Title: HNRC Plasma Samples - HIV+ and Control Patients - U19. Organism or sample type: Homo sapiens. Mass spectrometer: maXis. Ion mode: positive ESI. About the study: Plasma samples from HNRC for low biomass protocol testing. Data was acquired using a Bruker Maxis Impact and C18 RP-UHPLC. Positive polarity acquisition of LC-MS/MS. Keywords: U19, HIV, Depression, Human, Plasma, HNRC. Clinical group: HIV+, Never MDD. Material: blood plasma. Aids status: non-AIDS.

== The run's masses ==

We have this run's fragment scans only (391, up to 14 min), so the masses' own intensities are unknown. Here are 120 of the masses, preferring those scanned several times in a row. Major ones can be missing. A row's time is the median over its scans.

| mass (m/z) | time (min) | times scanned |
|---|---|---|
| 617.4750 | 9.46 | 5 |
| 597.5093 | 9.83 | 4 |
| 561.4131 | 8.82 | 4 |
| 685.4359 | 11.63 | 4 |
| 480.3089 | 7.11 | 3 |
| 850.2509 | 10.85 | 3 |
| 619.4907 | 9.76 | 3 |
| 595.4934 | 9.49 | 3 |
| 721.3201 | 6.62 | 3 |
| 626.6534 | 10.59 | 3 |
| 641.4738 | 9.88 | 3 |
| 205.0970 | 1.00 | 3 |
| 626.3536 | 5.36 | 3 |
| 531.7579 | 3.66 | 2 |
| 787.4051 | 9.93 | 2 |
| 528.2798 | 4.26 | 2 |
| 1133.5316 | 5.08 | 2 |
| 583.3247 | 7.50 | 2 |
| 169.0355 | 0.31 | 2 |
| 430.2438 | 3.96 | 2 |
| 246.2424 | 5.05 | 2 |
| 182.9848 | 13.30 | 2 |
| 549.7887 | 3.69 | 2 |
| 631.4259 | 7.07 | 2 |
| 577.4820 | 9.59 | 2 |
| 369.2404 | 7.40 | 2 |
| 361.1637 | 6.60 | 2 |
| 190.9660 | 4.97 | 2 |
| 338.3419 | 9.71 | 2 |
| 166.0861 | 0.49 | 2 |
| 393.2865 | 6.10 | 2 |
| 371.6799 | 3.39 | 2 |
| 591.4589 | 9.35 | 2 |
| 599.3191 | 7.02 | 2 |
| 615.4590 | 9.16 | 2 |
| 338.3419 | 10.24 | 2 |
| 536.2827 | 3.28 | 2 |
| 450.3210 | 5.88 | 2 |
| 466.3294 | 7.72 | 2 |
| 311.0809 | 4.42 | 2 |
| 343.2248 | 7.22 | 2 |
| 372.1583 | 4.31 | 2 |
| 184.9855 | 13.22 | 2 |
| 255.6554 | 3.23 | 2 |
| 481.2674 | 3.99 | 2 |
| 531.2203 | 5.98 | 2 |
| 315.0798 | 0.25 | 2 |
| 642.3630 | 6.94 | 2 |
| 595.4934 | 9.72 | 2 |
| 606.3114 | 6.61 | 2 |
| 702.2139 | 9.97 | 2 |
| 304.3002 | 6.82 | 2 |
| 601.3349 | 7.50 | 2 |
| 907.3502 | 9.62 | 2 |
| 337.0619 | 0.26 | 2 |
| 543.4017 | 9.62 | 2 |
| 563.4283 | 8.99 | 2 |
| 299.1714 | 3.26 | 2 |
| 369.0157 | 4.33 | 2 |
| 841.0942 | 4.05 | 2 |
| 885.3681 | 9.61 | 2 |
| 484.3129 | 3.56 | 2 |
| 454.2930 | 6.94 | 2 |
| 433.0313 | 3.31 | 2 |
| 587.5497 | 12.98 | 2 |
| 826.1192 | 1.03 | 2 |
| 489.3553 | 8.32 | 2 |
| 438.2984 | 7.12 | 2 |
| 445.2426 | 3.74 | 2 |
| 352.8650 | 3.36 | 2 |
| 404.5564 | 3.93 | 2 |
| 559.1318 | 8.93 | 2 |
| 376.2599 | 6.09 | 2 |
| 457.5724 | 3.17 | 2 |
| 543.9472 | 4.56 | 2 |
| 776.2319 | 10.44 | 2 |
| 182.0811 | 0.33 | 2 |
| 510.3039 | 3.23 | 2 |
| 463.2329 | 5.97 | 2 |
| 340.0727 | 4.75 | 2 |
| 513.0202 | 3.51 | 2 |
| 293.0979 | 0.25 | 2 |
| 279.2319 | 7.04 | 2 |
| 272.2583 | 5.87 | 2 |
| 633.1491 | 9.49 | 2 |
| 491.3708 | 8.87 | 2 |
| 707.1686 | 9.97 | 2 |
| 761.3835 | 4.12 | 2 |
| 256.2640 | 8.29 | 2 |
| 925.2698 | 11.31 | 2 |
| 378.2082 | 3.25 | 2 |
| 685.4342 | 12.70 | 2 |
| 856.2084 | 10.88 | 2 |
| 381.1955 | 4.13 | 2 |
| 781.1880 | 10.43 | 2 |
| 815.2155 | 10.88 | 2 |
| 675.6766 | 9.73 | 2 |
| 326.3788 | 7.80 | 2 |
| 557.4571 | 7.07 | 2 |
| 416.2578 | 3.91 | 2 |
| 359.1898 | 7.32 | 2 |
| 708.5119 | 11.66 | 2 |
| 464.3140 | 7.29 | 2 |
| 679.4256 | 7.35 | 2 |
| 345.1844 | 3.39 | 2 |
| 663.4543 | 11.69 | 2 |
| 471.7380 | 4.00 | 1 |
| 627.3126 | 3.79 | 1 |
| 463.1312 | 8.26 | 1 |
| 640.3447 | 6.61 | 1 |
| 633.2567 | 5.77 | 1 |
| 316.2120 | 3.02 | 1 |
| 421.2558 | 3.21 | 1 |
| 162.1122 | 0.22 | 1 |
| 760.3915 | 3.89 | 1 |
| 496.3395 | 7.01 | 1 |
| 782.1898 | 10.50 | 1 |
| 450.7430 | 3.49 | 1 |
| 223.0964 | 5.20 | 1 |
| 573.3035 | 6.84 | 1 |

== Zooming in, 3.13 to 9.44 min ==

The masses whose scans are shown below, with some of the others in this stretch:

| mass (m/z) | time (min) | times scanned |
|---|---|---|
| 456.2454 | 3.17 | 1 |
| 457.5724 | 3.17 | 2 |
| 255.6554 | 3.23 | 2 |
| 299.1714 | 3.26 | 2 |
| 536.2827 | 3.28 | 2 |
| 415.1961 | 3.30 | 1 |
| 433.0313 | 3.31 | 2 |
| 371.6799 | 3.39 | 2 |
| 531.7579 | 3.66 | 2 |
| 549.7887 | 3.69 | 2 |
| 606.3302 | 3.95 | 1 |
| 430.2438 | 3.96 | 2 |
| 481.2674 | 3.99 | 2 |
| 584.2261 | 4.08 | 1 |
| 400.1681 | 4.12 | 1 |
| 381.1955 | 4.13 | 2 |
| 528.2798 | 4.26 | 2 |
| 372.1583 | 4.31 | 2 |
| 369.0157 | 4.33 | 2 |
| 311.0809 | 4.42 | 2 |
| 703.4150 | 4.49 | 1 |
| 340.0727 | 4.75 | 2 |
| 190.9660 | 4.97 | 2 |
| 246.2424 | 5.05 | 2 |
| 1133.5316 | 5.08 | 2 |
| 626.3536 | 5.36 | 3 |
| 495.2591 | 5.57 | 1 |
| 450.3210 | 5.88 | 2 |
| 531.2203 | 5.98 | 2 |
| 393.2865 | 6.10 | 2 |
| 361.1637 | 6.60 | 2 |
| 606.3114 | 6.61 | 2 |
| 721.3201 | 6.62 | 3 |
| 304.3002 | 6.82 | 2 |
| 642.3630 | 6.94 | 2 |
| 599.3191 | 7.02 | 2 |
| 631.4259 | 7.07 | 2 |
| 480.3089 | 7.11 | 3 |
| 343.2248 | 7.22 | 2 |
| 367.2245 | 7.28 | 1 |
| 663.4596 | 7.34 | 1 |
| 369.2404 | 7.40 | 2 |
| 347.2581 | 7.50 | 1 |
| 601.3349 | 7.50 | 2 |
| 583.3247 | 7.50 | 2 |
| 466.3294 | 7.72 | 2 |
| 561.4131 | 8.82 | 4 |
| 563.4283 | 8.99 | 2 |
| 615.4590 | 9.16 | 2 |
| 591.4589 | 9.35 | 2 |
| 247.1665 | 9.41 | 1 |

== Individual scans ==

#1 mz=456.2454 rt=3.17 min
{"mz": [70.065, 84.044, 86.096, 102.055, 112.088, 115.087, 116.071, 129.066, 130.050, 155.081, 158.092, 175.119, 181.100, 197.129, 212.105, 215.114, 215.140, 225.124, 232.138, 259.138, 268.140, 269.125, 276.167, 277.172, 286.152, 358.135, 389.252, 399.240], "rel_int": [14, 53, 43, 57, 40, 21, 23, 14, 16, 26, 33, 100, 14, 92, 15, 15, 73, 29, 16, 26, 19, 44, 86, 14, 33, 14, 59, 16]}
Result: Low-mass fragments fit 158.092 C6H12N3O2+, 155.081 C7H11N2O2+, 130.050 C5H8NO3+, 129.066 C5H9N2O2+, 116.071 C5H10NO2+, 102.055 C4H8NO2+, 84.044 C4H6NO+, 70.065 C4H8N+. Often a marker: 84.044 (glutamate or glutamine fragment); isomers are possible.

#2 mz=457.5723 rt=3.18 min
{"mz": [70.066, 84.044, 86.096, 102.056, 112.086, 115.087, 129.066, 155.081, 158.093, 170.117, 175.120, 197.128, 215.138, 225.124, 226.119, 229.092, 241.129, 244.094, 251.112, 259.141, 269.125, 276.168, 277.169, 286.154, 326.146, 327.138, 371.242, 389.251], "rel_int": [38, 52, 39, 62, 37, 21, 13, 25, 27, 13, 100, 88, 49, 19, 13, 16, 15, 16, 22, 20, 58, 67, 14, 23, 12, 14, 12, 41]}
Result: Low-mass fragments fit 129.066 C5H9N2O2+, 115.087 C5H11N2O+, 112.086 C5H10N3+, 102.056 C4H8NO2+, 86.096 C5H12N+, 84.044 C4H6NO+, 70.066 C4H8N+. Often a marker: 86.096 (leucine or isoleucine immonium), 84.044 (glutamate or glutamine fragment), 70.066 (proline immonium); isomers are possible.

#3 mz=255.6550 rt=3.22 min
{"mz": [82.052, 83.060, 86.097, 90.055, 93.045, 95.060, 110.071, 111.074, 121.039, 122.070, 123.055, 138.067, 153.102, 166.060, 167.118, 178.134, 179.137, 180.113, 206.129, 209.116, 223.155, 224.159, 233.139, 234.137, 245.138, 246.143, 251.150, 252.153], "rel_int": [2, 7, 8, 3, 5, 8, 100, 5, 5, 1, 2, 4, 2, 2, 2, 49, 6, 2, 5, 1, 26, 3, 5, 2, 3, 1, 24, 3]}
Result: Unassigned.

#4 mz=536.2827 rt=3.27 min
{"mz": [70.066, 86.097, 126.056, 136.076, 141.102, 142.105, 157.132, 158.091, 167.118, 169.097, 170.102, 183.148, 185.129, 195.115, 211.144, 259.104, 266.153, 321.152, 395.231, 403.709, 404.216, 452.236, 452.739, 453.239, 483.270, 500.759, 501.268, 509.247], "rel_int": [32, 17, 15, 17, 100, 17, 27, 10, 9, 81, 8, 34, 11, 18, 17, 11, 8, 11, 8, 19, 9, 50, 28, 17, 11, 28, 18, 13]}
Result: Low-mass fragments fit 169.097 C8H13N2O2+, 167.118 C9H15N2O+, 141.102 C7H13N2O+, 136.076 C8H10NO+, 86.097 C5H12N+. Often a marker: 136.076 (tyrosine immonium), 86.097 (leucine or isoleucine immonium); isomers are possible.

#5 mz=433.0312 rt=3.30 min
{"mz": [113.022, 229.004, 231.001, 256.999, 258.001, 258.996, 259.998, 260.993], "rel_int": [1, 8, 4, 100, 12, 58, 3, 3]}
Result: C15H15Cl2N4O7+; most likely C15H14Cl2N4O7 as [M+H]+. No structure assigned.
Chance of each structure for C15H14Cl2N4O7 [M+H]+:
- Nc1nc(=O)c(-c2cccc(Cl)c2Cl)nn1C1OC(C(=O)O)C(O)C(O)C1O: 0.11
- Nc1nnc(-c2cccc(Cl)c2Cl)c(=O)n1C1OC(C(=O)O)C(O)C(O)C1O (in silico): 0.04
- something else: 0.85
Annotated peaks:
- 256.999 C9H7Cl2N4O+
- 231.001 C4H8ClN2O7+

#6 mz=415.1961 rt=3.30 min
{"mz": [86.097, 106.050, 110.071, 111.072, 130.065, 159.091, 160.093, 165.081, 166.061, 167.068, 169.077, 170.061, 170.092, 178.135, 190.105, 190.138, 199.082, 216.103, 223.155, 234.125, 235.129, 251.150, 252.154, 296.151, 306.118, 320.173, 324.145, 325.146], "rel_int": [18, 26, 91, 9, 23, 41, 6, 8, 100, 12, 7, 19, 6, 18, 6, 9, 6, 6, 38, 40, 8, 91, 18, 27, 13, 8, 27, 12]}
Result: Low-mass fragments fit 170.092 C7H12N3O2+, 159.091 C10H11N2+, 130.065 C9H8N+, 110.071 C5H8N3+, 86.097 C5H12N+. Often a marker: 159.091 (tryptophan immonium), 130.065 (indole methylene), 110.071 (histidine immonium); isomers are possible.

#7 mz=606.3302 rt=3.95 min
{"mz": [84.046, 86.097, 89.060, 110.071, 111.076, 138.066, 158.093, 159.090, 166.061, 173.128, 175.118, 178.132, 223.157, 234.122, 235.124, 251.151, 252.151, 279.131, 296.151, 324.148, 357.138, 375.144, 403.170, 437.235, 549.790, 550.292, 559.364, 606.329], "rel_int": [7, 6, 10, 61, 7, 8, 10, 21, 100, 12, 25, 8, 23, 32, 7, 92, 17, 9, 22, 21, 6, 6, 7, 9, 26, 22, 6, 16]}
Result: Low-mass fragments fit 173.128 C8H17N2O2+, 138.066 C6H8N3O+, 110.071 C5H8N3+, 89.060 C4H9O2+. Often a marker: 110.071 (histidine immonium); isomers are possible.

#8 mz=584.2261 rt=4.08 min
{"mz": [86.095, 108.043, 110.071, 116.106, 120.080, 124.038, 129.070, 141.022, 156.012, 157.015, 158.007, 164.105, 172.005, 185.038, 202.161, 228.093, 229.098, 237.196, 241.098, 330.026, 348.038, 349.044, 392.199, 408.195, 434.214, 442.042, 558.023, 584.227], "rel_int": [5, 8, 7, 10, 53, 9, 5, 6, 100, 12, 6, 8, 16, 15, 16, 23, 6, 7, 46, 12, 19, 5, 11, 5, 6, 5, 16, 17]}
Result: Low-mass fragments fit 129.070 C10H9+, 120.080 C8H10N+, 110.071 C5H8N3+. Often a marker: 120.080 (phenylalanine immonium); isomers are possible.

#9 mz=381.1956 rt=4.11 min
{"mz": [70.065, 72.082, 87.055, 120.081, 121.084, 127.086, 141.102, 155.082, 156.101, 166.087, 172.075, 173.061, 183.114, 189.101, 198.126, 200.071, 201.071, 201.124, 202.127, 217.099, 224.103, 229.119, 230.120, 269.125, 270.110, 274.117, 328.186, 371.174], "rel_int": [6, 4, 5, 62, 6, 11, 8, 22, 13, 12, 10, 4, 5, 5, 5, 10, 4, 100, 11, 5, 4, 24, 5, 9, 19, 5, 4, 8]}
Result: Candidate ion formulas, none certain: C18H29N4O3S+ 0.10. Low-mass fragments fit 166.087 C9H12NO2+, 155.082 C7H11N2O2+, 120.081 C8H10N+, 87.055 C3H7N2O+, 70.065 C4H8N+. Often a marker: 120.081 (phenylalanine immonium); isomers are possible.

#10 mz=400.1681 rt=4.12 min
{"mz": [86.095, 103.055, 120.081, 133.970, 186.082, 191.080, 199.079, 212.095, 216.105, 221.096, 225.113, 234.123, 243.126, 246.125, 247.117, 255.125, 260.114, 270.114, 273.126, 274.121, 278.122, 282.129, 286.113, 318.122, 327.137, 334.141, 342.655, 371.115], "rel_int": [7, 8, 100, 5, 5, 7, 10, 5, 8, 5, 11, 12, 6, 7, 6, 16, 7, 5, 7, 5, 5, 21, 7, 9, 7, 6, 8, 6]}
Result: Low-mass fragments fit 120.081 C8H10N+, 103.055 C8H7+. Often a marker: 120.081 (phenylalanine immonium); isomers are possible.

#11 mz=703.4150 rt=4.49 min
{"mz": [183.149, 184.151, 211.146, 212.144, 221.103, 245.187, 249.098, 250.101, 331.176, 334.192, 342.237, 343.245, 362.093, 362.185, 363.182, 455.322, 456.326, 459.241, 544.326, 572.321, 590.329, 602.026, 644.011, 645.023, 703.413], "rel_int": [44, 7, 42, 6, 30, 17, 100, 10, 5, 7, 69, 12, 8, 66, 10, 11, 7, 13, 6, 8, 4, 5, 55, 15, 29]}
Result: C34H55N8O8+; most likely C34H54N8O8 as [M+H]+. No structure assigned. Likely class: Polypeptides.
Annotated peaks:
- 703.413 C34H55N8O8+ precursor
- 363.182 C21H23N4O2+
- 362.093 C23H12N3O2+
- 343.245 C15H31N6O3+
- 334.192 C21H24N3O+
- 331.176 C17H23N4O3+
- 249.098 C11H13N4O3+
- 245.187 C12H25N2O3+
- 221.103 C10H13N4O2+
- 183.149 C10H19N2O+

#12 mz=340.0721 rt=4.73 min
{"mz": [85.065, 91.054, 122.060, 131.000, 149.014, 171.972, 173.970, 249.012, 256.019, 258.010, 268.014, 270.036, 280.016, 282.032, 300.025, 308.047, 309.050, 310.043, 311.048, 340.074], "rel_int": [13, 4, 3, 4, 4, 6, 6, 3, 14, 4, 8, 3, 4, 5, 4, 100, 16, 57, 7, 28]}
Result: Precursor loses CH4O to 308.047. Low-mass fragments fit 85.065 C5H9O+.

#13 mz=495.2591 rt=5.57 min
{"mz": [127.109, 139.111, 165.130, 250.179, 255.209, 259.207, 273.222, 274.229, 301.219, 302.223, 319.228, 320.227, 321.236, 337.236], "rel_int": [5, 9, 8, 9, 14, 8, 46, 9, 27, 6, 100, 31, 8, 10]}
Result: Tentative composition C26H39O9+.
Chance of each structure for C26H38O9 [M+H]+:
- CC12CCC3C(CCC4C(C)(C(=O)OC5OC(C(=O)O)C(O)C(O)C5O)CCCC34C)(CC1=O)C2 (in silico): 0.13
- something else: 0.87
Annotated peaks:
- 337.236 C20H33O4+
- 319.228 C20H31O3+
- 273.222 C19H29O+
- 139.111 C9H15O+

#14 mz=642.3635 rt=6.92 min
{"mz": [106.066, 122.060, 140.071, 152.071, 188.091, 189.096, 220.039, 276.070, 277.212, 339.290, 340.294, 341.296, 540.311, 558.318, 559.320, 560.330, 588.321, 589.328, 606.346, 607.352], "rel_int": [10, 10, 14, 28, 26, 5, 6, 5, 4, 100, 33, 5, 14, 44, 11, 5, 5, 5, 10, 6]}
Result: Low-mass fragments fit 152.071 C8H10NO2+, 140.071 C7H10NO2+, 122.060 C7H8NO+.

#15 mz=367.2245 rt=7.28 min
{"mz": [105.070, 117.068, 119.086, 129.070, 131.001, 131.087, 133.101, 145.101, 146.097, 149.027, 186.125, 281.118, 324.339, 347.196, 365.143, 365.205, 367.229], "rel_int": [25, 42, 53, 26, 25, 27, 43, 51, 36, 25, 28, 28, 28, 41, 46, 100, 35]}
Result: Tentative composition C22H32NaO3+.

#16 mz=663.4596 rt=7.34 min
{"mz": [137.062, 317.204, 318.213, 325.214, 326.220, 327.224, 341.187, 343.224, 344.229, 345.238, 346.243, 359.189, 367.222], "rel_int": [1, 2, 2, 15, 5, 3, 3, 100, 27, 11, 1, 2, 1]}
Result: Tentative composition C40H64NaO6+. This scan alone may not settle the call.
Annotated peaks:
- 343.224 C20H32NaO3+
- 325.214 C20H30NaO2+

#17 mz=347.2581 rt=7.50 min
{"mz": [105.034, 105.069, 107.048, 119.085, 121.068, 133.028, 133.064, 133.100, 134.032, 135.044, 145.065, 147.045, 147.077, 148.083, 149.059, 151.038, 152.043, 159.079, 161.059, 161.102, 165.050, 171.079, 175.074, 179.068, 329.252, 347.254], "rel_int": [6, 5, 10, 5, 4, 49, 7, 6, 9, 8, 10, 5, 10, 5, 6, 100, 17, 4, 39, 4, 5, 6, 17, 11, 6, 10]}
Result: [M+H]+ of C22H34O3; a weak lead is Ginkgolic acid, CCCCCCC=CCCCCCCCc1cccc(O)c1C(=O)O or something close to it. Likely class: Benzene and substituted derivatives.
Annotated peaks:
- 347.254 C22H35O3+ precursor
- 171.079 C12H11O+
- 161.059 C10H9O2+
- 151.038 C8H7O3+
- 149.059 C9H9O2+
- 147.045 C9H7O2+
- 145.065 C10H9O+
- 135.044 C8H7O2+
- 133.100 C10H13+
- 133.064 C9H9O+
- 133.028 C8H5O2+
- 119.085 C9H11+
- 105.069 C8H9+
- 105.034 C7H5O+

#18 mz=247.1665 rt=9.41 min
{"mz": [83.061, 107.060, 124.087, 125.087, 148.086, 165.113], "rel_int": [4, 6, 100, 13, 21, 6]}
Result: Tentative composition C12H19N6+.
Annotated peaks:
- 165.113 C8H13N4+ loss of C4H6N2
- 148.086 C8H10N3+ loss of C4H9N3
- 124.087 C6H10N3+
- 107.060 C6H7N2+
- 83.061 C4H7N2+

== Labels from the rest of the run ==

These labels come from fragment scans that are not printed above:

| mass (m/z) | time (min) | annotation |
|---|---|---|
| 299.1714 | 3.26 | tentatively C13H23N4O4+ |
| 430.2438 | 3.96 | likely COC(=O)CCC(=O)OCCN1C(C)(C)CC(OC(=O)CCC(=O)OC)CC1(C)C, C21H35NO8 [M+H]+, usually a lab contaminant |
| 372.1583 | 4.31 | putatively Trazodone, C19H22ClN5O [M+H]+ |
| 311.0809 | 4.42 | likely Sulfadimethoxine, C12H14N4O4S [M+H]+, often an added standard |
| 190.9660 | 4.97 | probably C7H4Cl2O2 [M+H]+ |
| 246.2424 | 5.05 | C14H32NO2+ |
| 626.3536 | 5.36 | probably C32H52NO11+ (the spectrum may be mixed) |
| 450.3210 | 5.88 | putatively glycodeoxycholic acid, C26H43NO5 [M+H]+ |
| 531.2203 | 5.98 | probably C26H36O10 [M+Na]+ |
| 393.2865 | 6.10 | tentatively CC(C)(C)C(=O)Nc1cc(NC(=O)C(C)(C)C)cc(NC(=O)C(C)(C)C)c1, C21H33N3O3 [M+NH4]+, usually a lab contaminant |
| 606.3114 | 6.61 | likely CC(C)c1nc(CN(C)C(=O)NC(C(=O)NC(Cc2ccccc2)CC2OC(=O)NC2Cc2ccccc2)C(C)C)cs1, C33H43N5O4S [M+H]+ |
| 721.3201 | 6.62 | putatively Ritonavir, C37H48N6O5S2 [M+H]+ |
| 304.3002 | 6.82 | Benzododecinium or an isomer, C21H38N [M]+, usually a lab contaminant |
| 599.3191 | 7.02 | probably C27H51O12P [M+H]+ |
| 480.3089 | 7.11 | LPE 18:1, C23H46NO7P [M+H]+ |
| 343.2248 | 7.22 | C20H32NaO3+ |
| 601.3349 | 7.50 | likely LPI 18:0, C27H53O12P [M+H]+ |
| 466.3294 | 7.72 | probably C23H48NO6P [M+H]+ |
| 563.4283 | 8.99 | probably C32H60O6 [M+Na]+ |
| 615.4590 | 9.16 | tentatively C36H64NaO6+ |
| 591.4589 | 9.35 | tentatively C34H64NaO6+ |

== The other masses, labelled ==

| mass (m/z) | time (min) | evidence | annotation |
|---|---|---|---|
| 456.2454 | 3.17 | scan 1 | unlabelled |
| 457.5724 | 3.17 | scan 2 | unlabelled |
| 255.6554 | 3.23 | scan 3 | unlabelled |
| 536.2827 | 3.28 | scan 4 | unlabelled |
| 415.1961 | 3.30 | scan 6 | unlabelled |
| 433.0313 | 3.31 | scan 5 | probably C15H14Cl2N4O7 [M+H]+ |
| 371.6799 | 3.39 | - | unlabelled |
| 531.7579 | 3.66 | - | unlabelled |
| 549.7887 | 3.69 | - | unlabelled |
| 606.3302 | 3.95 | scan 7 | unlabelled |
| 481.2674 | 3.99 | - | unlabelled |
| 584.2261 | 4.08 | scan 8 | unlabelled |
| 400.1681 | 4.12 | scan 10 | unlabelled |
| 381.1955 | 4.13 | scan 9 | unlabelled |
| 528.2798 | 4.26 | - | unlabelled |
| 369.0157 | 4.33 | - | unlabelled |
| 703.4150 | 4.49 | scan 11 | probably C34H54N8O8 [M+H]+ |
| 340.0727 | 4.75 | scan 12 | unlabelled |
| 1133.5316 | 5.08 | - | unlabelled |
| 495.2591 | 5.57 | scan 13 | tentatively C26H39O9+ |
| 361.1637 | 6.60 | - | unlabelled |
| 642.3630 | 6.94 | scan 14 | unlabelled |
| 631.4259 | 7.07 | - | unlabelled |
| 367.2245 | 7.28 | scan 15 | tentatively C22H32NaO3+ |
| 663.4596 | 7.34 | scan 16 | tentatively C40H64NaO6+ |
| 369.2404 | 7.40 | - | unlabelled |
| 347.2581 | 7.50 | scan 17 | tentatively Ginkgolic acid or an isomer, C22H34O3 [M+H]+ |
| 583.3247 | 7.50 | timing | probably [M+H-H2O]+ of the molecule that gives 601.3349 (likely LPI 18:0) |
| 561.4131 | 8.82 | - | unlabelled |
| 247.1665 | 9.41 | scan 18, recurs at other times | tentatively C12H19N6+ (perhaps background, or a peak's tail) |

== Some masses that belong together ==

- At 7.50 min, 2 masses probably come from one molecule, likely LPI 18:0 (C27H53O12P): 601.3349 [M+H]+ and 583.3247 [M+H-H2O]+.